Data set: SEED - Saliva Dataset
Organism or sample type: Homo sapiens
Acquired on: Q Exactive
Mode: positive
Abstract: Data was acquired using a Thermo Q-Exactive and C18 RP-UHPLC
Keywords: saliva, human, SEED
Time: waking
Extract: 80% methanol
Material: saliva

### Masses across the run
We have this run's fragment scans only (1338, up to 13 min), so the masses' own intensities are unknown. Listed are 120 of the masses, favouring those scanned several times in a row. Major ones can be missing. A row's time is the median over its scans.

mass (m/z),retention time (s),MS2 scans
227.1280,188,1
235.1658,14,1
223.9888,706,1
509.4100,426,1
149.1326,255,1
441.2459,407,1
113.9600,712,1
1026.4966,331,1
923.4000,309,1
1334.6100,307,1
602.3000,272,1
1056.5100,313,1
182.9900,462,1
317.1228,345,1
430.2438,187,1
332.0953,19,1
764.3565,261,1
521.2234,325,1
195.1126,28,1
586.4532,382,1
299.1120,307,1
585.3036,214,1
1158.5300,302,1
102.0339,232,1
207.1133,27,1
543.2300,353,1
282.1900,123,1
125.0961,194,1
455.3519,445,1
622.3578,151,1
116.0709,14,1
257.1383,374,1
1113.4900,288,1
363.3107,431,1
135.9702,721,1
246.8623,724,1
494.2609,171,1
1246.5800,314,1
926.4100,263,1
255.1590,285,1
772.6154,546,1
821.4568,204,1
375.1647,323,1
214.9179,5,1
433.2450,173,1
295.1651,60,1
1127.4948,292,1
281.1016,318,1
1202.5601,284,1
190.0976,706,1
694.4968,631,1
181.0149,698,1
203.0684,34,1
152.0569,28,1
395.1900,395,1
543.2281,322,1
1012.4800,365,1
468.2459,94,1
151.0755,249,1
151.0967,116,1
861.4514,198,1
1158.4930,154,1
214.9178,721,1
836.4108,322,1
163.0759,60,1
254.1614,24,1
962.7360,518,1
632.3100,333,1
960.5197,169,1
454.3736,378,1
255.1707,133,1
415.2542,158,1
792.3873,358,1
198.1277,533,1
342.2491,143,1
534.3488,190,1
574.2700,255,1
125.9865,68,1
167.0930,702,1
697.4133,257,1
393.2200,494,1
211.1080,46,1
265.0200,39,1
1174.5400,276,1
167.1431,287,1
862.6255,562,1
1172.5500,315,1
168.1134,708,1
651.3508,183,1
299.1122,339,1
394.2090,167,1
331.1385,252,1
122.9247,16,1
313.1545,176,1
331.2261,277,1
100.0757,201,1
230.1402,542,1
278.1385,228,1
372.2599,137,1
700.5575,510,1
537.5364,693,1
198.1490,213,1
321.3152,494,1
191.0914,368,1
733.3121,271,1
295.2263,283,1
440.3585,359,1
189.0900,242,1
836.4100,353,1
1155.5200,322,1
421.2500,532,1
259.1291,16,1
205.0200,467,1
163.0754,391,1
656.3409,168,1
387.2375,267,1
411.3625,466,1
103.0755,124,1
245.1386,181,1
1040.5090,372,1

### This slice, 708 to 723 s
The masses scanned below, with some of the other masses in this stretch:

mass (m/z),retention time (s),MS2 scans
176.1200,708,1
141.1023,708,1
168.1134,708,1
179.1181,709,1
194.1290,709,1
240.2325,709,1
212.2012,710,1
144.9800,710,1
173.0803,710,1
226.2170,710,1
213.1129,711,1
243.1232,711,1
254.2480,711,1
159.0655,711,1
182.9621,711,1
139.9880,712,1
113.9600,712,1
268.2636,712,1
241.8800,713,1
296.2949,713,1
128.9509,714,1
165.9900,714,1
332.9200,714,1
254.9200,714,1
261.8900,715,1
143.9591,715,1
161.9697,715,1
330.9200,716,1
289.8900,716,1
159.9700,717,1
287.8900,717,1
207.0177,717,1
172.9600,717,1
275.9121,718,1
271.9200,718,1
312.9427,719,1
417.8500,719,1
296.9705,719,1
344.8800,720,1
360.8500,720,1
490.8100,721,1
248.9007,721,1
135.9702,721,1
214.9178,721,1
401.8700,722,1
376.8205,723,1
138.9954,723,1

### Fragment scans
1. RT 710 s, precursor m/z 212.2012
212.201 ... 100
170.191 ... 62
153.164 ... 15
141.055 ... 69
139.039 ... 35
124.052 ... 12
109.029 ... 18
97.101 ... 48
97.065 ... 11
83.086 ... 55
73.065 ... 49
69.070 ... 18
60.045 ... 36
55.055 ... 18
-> Composition C13H26NO+; not identified further.
Fragment ions: 212.201 precursor; 170.191 C11H24N+ loss of C2H2O; 153.164 C11H21+ loss of C2H5NO; 97.101 C7H13+; 97.065 C6H9O+; 83.086 C6H11+; 73.065 C4H9O+; 69.070 C5H9+; 60.045 C2H6NO+; 55.055 C4H7+

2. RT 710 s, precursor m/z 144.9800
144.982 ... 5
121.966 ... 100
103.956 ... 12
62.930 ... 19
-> Likely inorganic or metal-containing ion. This scan alone may not settle the call.

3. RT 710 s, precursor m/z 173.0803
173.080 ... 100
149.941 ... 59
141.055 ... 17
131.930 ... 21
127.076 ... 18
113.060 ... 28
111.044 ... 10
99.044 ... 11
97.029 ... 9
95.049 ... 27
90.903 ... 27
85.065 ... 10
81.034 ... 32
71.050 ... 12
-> Losses from the precursor: CH4O to 141.055, CH2O2 to 127.076, C2H4O2 to 113.060. Small ions: 141.055 C7H9O3+, 127.076 C7H11O2+, 113.060 C6H9O2+, 111.044 C6H7O2+, 99.044 C5H7O2+, 97.029 C5H5O2+, 95.049 C6H7O+, 85.065 C5H9O+, 81.034 C5H5O+, 71.050 C4H7O+. No confident formula. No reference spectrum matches.

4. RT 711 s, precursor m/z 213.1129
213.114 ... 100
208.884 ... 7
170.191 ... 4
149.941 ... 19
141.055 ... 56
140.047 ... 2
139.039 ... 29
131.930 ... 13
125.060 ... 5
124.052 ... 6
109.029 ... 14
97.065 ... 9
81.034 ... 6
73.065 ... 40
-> Likely formula C11H16O4 ([M+H]+, ion C11H17O4+).
Fragment ions: 213.114 precursor; 141.055 C7H9O3+ loss of C4H8O; 139.039 C7H7O3+ loss of C4H10O; 125.060 C7H9O2+ loss of C4H8O2; 124.052 C7H8O2+•; 109.029 C6H5O2+; 97.065 C6H9O+; 81.034 C5H5O+; 73.065 C4H9O+

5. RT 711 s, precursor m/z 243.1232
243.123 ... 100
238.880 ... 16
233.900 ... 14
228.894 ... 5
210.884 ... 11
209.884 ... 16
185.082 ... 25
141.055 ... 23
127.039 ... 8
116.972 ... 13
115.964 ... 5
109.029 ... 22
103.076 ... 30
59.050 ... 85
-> Tentative composition C12H19O5+.
Fragment ions: 243.123 precursor; 185.082 C9H13O4+ loss of C3H6O; 141.055 C7H9O3+; 127.039 C6H7O3+; 109.029 C6H5O2+; 103.076 C5H11O2+; 59.050 C3H7O+

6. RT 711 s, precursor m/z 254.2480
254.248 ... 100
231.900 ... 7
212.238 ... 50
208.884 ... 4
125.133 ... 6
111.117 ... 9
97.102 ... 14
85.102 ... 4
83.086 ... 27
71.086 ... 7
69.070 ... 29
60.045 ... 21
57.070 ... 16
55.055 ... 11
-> Likely formula C16H31NO ([M+H]+, ion C16H32NO+).
Fragment ions: 254.248 precursor; 212.238 C14H30N+ loss of C2H2O; 125.133 C9H17+; 111.117 C8H15+; 97.102 C7H13+; 85.102 C6H13+; 83.086 C6H11+; 71.086 C5H11+; 69.070 C5H9+; 60.045 C2H6NO+; 57.070 C4H9+; 55.055 C4H7+

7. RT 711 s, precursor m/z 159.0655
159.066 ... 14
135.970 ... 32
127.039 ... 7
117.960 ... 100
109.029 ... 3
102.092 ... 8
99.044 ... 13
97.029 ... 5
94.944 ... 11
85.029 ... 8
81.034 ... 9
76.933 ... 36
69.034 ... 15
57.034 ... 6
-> Likely formula C7H10O4 ([M+H]+, ion C7H11O4+). Some main peaks are unassigned, so the spectrum may be mixed.

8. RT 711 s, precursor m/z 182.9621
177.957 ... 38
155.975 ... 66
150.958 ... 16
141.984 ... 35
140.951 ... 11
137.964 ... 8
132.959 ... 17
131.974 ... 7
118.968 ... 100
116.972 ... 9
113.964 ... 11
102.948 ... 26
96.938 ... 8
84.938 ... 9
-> Likely inorganic or metal-containing ion.

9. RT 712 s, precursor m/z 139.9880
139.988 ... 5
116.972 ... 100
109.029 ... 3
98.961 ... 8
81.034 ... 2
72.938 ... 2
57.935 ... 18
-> Likely inorganic or metal-containing ion.

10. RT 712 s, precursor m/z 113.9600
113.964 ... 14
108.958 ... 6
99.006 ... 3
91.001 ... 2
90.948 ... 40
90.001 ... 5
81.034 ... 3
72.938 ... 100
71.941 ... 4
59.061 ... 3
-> Likely inorganic or metal-containing ion.

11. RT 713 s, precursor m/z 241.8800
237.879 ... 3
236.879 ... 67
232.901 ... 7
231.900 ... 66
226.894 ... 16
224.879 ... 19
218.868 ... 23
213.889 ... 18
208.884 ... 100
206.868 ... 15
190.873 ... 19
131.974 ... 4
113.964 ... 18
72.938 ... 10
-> Likely inorganic or metal-containing ion.

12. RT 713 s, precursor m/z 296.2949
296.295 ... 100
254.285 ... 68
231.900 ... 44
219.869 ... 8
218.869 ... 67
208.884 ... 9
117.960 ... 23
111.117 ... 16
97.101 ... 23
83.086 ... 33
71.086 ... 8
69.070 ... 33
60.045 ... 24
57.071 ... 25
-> Likely inorganic or metal-containing ion. This scan alone may not settle the call.

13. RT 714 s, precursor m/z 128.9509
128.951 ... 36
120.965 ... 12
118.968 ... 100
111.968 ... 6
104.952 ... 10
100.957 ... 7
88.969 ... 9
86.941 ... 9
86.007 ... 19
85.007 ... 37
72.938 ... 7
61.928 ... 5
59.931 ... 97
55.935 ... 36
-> Likely inorganic or metal-containing ion.

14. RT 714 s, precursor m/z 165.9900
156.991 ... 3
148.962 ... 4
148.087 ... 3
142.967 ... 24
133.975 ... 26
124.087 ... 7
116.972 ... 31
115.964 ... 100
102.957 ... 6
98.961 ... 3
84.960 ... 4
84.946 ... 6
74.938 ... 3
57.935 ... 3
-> Likely inorganic or metal-containing ion.

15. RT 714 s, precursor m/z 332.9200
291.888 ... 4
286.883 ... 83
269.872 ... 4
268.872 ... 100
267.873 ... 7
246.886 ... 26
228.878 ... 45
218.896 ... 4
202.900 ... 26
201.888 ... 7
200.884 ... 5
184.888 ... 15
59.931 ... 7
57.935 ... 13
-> Likely inorganic or metal-containing ion.

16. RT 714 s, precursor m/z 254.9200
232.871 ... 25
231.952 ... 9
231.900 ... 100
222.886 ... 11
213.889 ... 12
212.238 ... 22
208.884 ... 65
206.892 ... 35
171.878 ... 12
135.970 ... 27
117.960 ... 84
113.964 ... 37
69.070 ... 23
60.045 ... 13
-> Likely inorganic or metal-containing ion.

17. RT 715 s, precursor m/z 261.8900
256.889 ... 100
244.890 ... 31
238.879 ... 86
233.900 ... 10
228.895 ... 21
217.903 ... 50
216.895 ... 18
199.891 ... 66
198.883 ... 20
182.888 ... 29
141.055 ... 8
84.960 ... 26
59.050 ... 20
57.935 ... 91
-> Likely inorganic or metal-containing ion.

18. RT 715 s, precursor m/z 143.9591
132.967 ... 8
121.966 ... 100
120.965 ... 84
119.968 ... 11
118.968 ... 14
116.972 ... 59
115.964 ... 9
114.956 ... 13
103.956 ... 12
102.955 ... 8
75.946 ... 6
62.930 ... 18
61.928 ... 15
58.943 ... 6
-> Likely inorganic or metal-containing ion.

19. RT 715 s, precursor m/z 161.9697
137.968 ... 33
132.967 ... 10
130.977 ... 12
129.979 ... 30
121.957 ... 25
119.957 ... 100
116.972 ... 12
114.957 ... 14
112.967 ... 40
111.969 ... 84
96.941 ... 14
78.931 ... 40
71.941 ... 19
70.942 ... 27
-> Likely inorganic or metal-containing ion.

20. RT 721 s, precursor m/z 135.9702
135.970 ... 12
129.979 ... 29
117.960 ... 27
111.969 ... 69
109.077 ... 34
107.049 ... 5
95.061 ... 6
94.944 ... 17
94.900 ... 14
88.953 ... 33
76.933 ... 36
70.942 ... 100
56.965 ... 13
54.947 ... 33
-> Likely inorganic or metal-containing ion.

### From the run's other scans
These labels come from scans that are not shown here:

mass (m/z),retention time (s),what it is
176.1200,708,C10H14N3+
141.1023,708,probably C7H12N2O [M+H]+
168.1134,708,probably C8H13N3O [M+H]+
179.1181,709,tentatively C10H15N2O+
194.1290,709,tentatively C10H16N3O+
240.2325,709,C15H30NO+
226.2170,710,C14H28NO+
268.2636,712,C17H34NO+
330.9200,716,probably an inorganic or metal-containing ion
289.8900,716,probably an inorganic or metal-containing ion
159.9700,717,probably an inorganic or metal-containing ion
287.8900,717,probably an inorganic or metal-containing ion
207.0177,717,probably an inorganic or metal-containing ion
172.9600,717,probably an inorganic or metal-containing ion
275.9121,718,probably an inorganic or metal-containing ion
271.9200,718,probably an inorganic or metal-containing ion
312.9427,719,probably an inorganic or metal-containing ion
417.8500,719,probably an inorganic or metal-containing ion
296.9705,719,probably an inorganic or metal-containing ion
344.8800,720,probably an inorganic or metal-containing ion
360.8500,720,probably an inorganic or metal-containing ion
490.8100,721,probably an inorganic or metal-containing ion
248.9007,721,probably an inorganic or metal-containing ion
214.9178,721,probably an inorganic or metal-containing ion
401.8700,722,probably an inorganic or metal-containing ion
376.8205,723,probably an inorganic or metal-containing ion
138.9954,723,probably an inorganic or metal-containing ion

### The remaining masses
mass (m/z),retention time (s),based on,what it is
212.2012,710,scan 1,C13H26NO+
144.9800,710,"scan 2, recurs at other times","probably an inorganic or metal-containing ion (perhaps background, or a peak's tail)"
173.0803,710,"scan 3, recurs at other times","unlabelled (perhaps background, or a peak's tail)"
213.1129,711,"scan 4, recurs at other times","probably C11H16O4 [M+H]+ (perhaps background, or a peak's tail)"
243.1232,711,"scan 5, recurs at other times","tentatively C12H19O5+ (perhaps background, or a peak's tail)"
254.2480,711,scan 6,probably C16H31NO [M+H]+
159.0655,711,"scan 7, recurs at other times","probably C7H10O4 [M+H]+ (the spectrum may be mixed) (perhaps background, or a peak's tail)"
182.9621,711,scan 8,probably an inorganic or metal-containing ion
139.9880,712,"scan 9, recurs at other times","probably an inorganic or metal-containing ion (perhaps background, or a peak's tail)"
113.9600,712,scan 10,probably an inorganic or metal-containing ion
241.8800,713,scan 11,probably an inorganic or metal-containing ion
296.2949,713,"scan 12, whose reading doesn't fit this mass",unlabelled
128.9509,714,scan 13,probably an inorganic or metal-containing ion
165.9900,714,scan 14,probably an inorganic or metal-containing ion
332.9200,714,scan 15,probably an inorganic or metal-containing ion
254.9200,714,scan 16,probably an inorganic or metal-containing ion
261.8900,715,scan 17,probably an inorganic or metal-containing ion
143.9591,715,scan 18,probably an inorganic or metal-containing ion
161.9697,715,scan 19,probably an inorganic or metal-containing ion
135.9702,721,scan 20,probably an inorganic or metal-containing ion